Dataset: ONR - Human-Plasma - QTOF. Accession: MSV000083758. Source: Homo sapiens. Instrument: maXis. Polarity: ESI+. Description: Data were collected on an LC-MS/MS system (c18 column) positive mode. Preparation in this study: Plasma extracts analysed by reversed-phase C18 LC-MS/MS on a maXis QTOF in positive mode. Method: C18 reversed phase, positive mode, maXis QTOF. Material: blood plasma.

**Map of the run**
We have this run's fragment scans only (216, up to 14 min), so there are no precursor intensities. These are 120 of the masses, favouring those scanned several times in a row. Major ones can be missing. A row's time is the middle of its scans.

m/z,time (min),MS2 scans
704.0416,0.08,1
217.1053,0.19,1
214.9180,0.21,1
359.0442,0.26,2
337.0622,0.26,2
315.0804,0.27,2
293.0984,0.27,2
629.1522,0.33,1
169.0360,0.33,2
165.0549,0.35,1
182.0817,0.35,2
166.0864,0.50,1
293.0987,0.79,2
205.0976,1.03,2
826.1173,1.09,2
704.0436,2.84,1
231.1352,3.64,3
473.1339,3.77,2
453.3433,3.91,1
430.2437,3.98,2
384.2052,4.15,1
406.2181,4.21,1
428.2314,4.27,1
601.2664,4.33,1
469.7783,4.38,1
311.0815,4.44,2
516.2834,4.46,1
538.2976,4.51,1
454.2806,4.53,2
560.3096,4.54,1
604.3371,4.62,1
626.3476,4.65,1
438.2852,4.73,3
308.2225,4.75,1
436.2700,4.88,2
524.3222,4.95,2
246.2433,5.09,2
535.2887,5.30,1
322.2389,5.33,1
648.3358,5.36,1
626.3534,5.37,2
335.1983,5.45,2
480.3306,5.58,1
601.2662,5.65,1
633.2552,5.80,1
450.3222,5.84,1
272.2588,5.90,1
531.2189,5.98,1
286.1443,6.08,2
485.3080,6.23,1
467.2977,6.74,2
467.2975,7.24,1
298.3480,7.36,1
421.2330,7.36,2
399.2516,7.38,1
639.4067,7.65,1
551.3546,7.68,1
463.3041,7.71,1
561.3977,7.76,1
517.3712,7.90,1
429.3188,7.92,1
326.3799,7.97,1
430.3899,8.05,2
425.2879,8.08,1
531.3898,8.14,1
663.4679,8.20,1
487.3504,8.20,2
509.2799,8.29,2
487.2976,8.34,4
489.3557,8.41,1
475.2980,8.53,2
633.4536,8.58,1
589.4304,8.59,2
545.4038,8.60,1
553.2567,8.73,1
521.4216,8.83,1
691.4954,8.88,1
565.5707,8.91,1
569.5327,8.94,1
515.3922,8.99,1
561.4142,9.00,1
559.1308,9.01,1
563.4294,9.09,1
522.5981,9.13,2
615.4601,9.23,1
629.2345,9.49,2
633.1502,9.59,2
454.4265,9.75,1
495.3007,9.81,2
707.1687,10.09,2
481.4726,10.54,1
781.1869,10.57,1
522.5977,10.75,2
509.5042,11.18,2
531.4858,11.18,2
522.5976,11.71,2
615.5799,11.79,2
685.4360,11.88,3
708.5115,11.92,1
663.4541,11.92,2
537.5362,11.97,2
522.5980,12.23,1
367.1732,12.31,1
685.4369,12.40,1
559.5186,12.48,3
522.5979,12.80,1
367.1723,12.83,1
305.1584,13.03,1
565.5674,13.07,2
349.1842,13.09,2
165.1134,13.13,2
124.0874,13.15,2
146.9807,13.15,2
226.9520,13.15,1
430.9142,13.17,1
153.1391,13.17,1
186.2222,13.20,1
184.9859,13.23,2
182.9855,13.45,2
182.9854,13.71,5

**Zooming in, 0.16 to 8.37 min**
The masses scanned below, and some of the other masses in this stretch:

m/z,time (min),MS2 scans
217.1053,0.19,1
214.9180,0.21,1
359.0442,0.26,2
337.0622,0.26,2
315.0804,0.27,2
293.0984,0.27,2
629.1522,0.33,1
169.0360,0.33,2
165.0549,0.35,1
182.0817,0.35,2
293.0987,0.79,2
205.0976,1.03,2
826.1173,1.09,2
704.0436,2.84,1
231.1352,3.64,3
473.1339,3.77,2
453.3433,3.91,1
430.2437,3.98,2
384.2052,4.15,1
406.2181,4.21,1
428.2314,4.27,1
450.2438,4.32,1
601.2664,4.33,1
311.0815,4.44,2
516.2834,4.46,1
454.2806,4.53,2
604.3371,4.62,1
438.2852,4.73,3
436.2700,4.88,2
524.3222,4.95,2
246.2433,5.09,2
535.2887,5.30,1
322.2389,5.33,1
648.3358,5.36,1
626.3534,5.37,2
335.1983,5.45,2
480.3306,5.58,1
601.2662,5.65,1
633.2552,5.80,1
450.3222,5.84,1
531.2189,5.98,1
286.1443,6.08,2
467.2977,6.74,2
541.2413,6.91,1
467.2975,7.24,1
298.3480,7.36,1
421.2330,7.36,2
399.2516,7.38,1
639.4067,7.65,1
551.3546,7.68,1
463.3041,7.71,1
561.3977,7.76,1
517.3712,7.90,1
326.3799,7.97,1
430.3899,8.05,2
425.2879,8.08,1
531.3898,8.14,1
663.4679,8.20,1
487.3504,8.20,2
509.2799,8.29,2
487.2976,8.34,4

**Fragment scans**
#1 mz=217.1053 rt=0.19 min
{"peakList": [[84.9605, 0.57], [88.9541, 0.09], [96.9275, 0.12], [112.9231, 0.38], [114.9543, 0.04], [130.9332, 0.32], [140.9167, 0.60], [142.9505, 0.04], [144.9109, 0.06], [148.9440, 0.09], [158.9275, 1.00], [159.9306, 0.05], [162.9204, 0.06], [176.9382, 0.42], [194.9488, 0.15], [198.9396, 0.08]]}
Reads as inorganic or metal-containing ion. Estimated probability 0.80.

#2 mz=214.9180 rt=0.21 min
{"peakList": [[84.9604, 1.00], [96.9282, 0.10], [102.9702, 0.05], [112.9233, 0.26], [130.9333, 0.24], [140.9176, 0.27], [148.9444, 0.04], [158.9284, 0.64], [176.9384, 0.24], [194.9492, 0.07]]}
Reads as inorganic or metal-containing ion. Estimated probability 0.80.

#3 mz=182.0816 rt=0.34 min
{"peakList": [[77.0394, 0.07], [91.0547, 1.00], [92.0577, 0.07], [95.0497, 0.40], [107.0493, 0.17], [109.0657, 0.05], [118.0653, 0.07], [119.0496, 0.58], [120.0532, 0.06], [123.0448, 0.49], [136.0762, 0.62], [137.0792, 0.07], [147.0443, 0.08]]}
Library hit: Tyrosine; C9H11NO3; [M+H]+; NC(Cc1ccc(O)cc1)C(=O)O. A positional isomer or stereoisomer could give the same spectrum.
Peaks:
- 147.0443 C9H7O2+ loss of H2O + NH3
- 136.0762 C8H10NO+ tyrosine immonium
- 123.0448 C7H7O2+ loss of C2H5NO
- 119.0496 C8H7O+ loss of CH5NO2
- 118.0653 C8H8N+ loss of CH2O2 + H2O
- 109.0657 C7H9O+ from *Cc1ccc(O)cc1
- 107.0493 C7H7O+ hydroxybenzyl
- 95.0497 C6H7O+ from *c1ccc(O)cc1
- 91.0547 C7H7+ benzyl/tropylium
- 77.0394 C6H5+ phenyl

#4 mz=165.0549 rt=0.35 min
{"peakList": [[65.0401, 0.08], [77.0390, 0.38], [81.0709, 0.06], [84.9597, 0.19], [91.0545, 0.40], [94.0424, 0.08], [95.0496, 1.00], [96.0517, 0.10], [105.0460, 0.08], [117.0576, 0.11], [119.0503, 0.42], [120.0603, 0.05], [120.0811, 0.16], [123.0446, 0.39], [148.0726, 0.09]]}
Comes out with scan 3, and together they fit one molecule, C9H11NO3, as [M+H]+ there and [M+H-NH3]+ here. Going by this scan only: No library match. No confident formula. Precursor loses C2H2O to 123.0446, CH2O2 to 119.0503, C2H2O3 to 91.0545. Low-mass fragments fit 123.0446 C7H7O2+, 95.0496 C6H7O+, 91.0545 C7H7+, 77.0390 C6H5+.

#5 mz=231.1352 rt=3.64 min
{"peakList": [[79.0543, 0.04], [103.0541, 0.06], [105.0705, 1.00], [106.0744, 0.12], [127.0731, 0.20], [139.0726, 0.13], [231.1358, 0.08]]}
Ion C11H15N6+, likely [M+H]+ of C11H14N6; structure open. Estimated probability 0.79. Likely class: Benzene and substituted derivatives.
Peaks:
- 231.1358 precursor
- 79.0543 C6H7+ loss of C5H8N6
Ranked candidates for C11H14N6 [M+H]+:
- 50% 2-N-[(2-methylphenyl)methyl]-1,3,5-triazine-2,4,6-triamine, Cc1ccccc1CNc1nc(N)nc(N)n1
- 4% 2-N-[(4-methylphenyl)methyl]-1,3,5-triazine-2,4,6-triamine, Cc1ccc(CNc2nc(N)nc(N)n2)cc1
- 46% not listed

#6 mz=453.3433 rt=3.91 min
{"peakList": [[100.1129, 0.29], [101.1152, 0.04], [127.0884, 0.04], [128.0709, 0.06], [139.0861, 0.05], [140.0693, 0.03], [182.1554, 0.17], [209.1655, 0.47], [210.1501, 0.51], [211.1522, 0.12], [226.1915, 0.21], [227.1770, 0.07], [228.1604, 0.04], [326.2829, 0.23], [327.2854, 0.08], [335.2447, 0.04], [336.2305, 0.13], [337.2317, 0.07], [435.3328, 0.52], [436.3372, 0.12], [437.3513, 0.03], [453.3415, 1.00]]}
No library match. No confident formula. Precursor loses H2O to 435.3328. Low-mass fragments fit 128.0709 C6H10NO2+, 100.1129 C6H14N+.

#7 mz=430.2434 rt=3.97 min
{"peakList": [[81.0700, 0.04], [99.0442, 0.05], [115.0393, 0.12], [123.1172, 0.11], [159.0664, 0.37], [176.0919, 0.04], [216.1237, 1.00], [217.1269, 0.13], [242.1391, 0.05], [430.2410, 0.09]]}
Likely COC(=O)CCC(=O)OCCN1C(C)(C)CC(OC(=O)CCC(=O)OC)CC1(C)C (C21H35NO8, [M+H]+). Estimated probability 0.78. Likely class: Carboxylic acids and derivatives.
Peaks:
- 430.2410 precursor
- 242.1391 C12H20NO4+ loss of C9H16O4
- 216.1237 C10H18NO4+
- 176.0919 C7H14NO4+
- 159.0664 C7H11O4+ from *CCOC(=O)CCC(=O)OC
- 123.1172 C9H15+
- 115.0393 C5H7O3+ from *C(=O)CCC(=O)OC
- 99.0442 C5H7O2+
- 81.0700 C6H9+
Ranked candidates for C21H35NO8 [M+H]+:
- 78% COC(=O)CCC(=O)OCCN1C(C)(C)CC(OC(=O)CCC(=O)OC)CC1(C)C
- 22% not listed

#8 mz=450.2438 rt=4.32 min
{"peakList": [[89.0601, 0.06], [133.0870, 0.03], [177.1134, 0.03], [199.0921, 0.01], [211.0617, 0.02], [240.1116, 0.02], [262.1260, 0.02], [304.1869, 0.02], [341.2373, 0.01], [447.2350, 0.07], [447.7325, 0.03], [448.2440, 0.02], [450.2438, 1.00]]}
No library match. No confident formula. Precursor loses C6H10O4 to 304.1869. Low-mass fragments fit 89.0601 C4H9O2+.

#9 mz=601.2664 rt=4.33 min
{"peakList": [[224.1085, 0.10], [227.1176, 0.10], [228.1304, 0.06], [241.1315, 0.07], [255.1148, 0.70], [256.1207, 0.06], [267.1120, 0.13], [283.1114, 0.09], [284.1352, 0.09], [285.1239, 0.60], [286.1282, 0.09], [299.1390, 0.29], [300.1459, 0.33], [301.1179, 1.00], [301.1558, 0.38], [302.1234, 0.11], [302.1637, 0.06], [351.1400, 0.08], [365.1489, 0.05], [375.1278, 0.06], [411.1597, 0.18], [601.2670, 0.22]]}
Ion C33H37N4O7+, likely [M+H]+ of C33H36N4O7; structure open. Estimated probability 0.97. Likely class: Tetrapyrroles and derivatives.
Peaks:
- 601.2670 precursor
- 411.1597 C27H23O4+ loss of C6H14N4O3
- 351.1400 C25H19O2+
- 301.1558 C17H21N2O3+
- 300.1459 C14H22NO6+
- 285.1239 C16H17N2O3+
- 267.1120 C13H17NO5+•
- 255.1148 C15H15N2O2+
- 224.1085 C15H14NO+

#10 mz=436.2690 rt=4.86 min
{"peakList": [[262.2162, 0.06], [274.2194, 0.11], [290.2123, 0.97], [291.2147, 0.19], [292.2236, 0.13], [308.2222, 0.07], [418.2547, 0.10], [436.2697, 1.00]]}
Ion C24H38NO6+, likely [M+H]+ of C24H37NO6; structure open. A better scan would help confirm this. Estimated probability 0.71.
Peaks:
- 436.2697 precursor
- 308.2222 C18H30NO3+ loss of C6H8O3
- 290.2123 C18H28NO2+ loss of C6H10O4

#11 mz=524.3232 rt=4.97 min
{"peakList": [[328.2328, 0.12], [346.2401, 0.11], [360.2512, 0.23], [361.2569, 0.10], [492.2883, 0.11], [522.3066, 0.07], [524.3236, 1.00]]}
The ion is C28H46NO8+. A better scan would help confirm this.

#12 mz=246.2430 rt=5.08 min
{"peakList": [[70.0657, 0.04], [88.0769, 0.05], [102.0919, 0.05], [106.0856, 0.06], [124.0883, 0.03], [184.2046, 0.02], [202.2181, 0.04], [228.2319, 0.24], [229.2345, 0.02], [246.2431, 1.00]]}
The ion is C14H32NO2+.

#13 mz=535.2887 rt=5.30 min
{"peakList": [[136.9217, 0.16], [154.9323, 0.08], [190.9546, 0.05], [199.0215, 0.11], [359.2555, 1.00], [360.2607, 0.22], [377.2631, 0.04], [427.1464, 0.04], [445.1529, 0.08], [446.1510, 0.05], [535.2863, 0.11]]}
The ion is C27H44NaO9+. A better scan would help confirm this.

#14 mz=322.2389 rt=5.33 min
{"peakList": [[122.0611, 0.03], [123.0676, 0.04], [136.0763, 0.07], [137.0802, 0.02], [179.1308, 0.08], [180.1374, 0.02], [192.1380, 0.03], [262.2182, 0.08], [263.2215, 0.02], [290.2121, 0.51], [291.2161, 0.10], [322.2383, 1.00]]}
Tentatively methyl 12-(5-hydroxy-6-methyl-2-pyridinyl)dodecanoate, COC(=O)CCCCCCCCCCCc1ccc(O)c(C)n1 or a related isomer (C19H31NO3, [M+H]+). Estimated probability 0.50.
Peaks:
- 322.2383 precursor
- 290.2121 C18H28NO2+ loss of CH4O
- 262.2182 C17H28NO+ loss of C2H4O2
- 179.1308 C11H17NO+•
- 136.0763 C8H10NO+ loss of C11H22O2
- 122.0611 C7H8NO+
Ranked candidates for C19H31NO3 [M+H]+:
- 27% methyl 12-(5-hydroxy-6-methyl-2-pyridinyl)dodecanoate, COC(=O)CCCCCCCCCCCc1ccc(O)c(C)n1
- 73% not listed

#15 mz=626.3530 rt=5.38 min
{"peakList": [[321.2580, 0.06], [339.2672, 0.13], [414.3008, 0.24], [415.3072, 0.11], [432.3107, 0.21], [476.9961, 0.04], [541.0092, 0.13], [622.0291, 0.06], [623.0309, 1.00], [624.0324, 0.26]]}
Ion C32H52NO11+, likely [M+H]+ of C32H51NO11; structure open. Much of the strong signal is not assigned to this ion.

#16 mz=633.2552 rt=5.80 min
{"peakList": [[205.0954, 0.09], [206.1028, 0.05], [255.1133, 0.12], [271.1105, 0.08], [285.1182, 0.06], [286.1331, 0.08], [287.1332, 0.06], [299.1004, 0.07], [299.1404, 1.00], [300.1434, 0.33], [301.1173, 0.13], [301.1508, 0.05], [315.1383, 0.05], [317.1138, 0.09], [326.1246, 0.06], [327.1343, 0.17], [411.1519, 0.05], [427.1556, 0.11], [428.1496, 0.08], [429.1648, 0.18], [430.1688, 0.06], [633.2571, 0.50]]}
Best ion formula, uncertain: C33H37N4O9+. Estimated probability 0.66.
Peaks:
- 633.2571 precursor
- 427.1556 C27H23O5+
- 411.1519 C17H23N4O8+
- 327.1343 C18H19N2O4+
- 326.1246 C15H20NO7+
- 317.1138 C16H17N2O5+
- 315.1383 C22H19O2+
- 301.1508 C11H25O9+
- 301.1173 C13H19NO7+•
- 299.1404 C17H19N2O3+
- 299.1004 C11H15N4O6+
- 255.1133 C15H15N2O2+
- 206.1028 C8H16NO5+

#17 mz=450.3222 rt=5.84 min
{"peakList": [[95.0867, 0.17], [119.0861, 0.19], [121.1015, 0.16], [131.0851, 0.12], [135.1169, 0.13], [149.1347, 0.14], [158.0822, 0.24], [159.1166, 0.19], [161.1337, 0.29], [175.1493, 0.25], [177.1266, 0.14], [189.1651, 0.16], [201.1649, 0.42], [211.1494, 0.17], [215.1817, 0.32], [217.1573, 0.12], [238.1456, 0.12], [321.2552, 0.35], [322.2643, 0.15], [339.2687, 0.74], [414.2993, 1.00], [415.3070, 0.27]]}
The ion is C26H44NO5+. Estimated probability 1.00. Likely class: Steroids and steroid derivatives.
Peaks:
- 339.2687 C24H35O+
- 238.1456 C13H20NO3+
- 211.1494 C16H19+
- 201.1649 C15H21+
- 189.1651 C14H21+
- 175.1493 C13H19+
- 161.1337 C12H17+
- 159.1166 C12H15+
- 158.0822 C7H12NO3+
- 135.1169 C10H15+
- 131.0851 C10H11+
- 121.1015 C9H13+
- 119.0861 C9H11+
- 95.0867 C7H11+

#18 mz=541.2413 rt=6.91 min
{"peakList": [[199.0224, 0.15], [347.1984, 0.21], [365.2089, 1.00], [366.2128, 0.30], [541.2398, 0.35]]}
Ion C28H38NaO9+, likely [M+Na]+ of C28H38O9; structure open.

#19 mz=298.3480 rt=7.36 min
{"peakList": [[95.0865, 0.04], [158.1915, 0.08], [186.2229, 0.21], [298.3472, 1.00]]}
[M]+ of C20H44N; probably Octyl-decyl-dimethylammonium, CCCCCCCCCC[N+](C)(C)CCCCCCCC or a near isomer. Estimated probability 0.73. Likely class: Organonitrogen compounds.
Peaks:
- 298.3472 precursor
- 186.2229 C12H28N+ loss of C8H16
- 158.1915 C10H24N+ loss of C10H20
Ranked candidates:
- 47% Octyl-decyl-dimethylammonium, CCCCCCCCCC[N+](C)(C)CCCCCCCC as [M]+
- 8% Dymanthine, CCCCCCCCCCCCCCCCCCN(C)C as [M+H]+
- 45% not listed

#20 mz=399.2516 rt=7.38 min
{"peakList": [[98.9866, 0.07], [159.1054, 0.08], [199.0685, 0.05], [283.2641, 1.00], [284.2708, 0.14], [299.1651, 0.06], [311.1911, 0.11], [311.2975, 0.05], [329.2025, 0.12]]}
The ion is C18H40O7P+. Another ion of the same compound would help confirm this. Much of the strong signal is not assigned to this ion.

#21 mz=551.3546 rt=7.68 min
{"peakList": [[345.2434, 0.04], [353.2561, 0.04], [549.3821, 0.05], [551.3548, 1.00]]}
Best ion formula, uncertain: C29H52NaO8+. Another ion of the same compound would help confirm this.

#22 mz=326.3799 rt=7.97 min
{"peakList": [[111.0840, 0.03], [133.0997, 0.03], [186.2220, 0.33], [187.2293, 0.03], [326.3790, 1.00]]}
Best ion formula, uncertain: C22H48N+. Estimated probability 0.89. Likely class: Organonitrogen compounds. A better scan would help confirm this.
Peaks:
- 326.3790 precursor
- 186.2220 C12H28N+ loss of C10H20

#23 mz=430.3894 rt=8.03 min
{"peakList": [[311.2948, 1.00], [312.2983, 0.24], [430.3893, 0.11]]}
Tentatively bis(2-hydroxyethyl)-methyl-(2-octadecanoyloxyethyl)azanium, CCCCCCCCCCCCCCCCCC(=O)OCC[N+](C)(CCO)CCO or a related isomer (C25H52NO4, [M]+). Estimated probability 0.62.
Peaks:
- 430.3893 precursor
- 311.2948 C20H39O2+ loss of C5H13NO2

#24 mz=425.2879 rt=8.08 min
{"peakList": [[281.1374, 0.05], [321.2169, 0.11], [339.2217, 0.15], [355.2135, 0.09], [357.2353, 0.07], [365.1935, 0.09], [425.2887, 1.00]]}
Best ion formula, uncertain: C22H42NaO6+. A better scan would help confirm this.

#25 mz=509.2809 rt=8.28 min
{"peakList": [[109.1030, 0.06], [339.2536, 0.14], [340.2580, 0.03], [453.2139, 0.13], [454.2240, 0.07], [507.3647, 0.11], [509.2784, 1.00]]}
Best ion formula, uncertain: C29H43NaO4P+. Another ion of the same compound would help confirm this.

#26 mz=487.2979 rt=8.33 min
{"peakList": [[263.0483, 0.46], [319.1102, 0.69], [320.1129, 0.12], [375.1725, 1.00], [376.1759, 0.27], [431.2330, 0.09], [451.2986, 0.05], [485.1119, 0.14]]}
[M+H]+ of C29H43O4P; best candidate, uncertain: CC(C)(C)c1cc2c(c(C(C)(C)C)c1)OP(=O)(O)Oc1c(cc(C(C)(C)C)cc1C(C)(C)C)C2. Estimated probability 0.58. Likely class: Organic phosphoric acids and derivatives.
Peaks:
- 375.1725 C21H28O4P+ loss of C8H16
- 319.1102 C17H20O4P+ loss of C12H24
- 263.0483 C13H12O4P+
Ranked candidates for C29H43O4P [M+H]+:
- 58% CC(C)(C)c1cc2c(c(C(C)(C)C)c1)OP(=O)(O)Oc1c(cc(C(C)(C)C)cc1C(C)(C)C)C2
- 42% not listed

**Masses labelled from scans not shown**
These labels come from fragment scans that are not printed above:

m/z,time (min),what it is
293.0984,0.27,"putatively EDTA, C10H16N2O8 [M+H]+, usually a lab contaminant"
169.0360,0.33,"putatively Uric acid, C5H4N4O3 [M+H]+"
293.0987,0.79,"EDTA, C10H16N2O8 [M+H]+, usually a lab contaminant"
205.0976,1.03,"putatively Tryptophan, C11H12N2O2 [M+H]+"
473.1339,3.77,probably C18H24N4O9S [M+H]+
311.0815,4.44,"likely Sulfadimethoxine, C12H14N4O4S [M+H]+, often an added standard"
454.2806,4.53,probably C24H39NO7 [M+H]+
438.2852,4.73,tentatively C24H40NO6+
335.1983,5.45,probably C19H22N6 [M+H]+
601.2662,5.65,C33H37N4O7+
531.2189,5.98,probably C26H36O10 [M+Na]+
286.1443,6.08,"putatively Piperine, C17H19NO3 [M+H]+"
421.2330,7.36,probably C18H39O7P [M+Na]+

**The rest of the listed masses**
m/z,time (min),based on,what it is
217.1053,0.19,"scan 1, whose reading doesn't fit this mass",no label
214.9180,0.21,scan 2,probably an inorganic or metal-containing ion
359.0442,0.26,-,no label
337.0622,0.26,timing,"probably [M+2Na-H]+ of the molecule that gives 293.0984 (putatively EDTA), usually a lab contaminant"
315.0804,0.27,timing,"probably [M+Na]+ of the molecule that gives 293.0984 (putatively EDTA), usually a lab contaminant"
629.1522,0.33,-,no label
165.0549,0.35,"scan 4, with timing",probably [M+H-NH3]+ of the molecule that gives 182.0817 (putatively Tyrosine)
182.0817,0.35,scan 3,"putatively Tyrosine, C9H11NO3 [M+H]+"
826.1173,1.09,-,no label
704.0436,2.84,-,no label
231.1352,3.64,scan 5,probably C11H14N6 [M+H]+
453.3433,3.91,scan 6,no label
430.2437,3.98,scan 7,"likely COC(=O)CCC(=O)OCCN1C(C)(C)CC(OC(=O)CCC(=O)OC)CC1(C)C, C21H35NO8 [M+H]+, usually a lab contaminant"
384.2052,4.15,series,"probably a PEG-type polymer or detergent, one of a series with steps of C2H4O"
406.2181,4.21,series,"probably a PEG-type polymer or detergent, one of a series with steps of C2H4O"
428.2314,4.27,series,"probably a PEG-type polymer or detergent, one of a series with steps of C2H4O"
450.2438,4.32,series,"probably a PEG-type polymer or detergent, one of a series with steps of C2H4O"
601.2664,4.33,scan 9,probably C33H36N4O7 [M+H]+
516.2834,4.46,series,"probably a PEG-type polymer or detergent, one of a series with steps of C2H4O"
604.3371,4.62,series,"probably a PEG-type polymer or detergent, one of a series with steps of C2H4O"
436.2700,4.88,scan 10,probably C24H37NO6 [M+H]+
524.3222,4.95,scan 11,probably C28H46NO8+
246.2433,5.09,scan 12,probably C14H32NO2+
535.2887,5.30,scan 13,probably C27H44NaO9+
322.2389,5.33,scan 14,"tentatively methyl 12-(5-hydroxy-6-methyl-2-pyridinyl)dodecanoate or an isomer, C19H31NO3 [M+H]+"
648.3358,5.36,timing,probably [M+Na]+ of the molecule that gives 626.3534 (C32H51NO11)
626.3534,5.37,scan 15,probably C32H51NO11 [M+H]+ (the spectrum may be mixed)
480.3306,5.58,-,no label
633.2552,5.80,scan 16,tentatively C33H37N4O9+
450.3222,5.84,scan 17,C26H44NO5+
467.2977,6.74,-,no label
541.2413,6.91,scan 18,probably C28H38O9 [M+Na]+
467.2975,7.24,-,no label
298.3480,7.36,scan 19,"likely Octyl-decyl-dimethylammonium or an isomer, C20H44N [M]+, usually a lab contaminant"
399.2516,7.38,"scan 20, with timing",probably [M+H]+ of the molecule that gives 421.2330 (C18H39O7P)
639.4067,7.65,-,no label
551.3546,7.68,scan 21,tentatively C29H52NaO8+
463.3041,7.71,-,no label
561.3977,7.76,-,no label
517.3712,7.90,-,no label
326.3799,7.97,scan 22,tentatively C22H48N+
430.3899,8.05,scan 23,"tentatively bis(2-hydroxyethyl)-methyl-(2-octadecanoyloxyethyl)azanium or an isomer, C25H52NO4 [M]+, usually a lab contaminant"
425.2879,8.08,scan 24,tentatively C22H42NaO6+
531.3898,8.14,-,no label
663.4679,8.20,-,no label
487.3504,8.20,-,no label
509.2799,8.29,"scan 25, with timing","probably [M+Na]+ of the molecule that gives 487.2976 (C29H43O4P), usually a lab contaminant"
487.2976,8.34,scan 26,"tentatively CC(C)(C)c1cc2c(c(C(C)(C)C)c1)OP(=O)(O)Oc1c(cc(C(C)(C)C)cc1C(C)(C)C)C2, C29H43O4P [M+H]+, usually a lab contaminant"

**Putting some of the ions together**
- At 0.27 min, 3 masses probably come from one molecule, putatively EDTA (C10H16N2O8), usually a lab contaminant: 293.0984 [M+H]+, 315.0804 [M+Na]+ and 337.0622 [M+2Na-H]+.
- At 0.35 min, 2 masses probably come from one molecule, putatively Tyrosine (C9H11NO3): 182.0817 [M+H]+ and 165.0549 [M+H-NH3]+.
- At 5.37 min, 2 masses probably come from one molecule, C32H51NO11: 626.3534 [M+H]+ and 648.3358 [M+Na]+.
- At 7.36 min, 2 masses probably come from one molecule, C18H39O7P: 421.2330 [M+Na]+ and 399.2516 [M+H]+.
- At 8.34 min, 2 masses probably come from one molecule, tentatively CC(C)(C)c1cc2c(c(C(C)(C)C)c1)OP(=O)(O)Oc1c(cc(C(C)(C)C)cc1C(C)(C)C)C2 (C29H43O4P), usually a lab contaminant: 487.2976 [M+H]+ and 509.2799 [M+Na]+.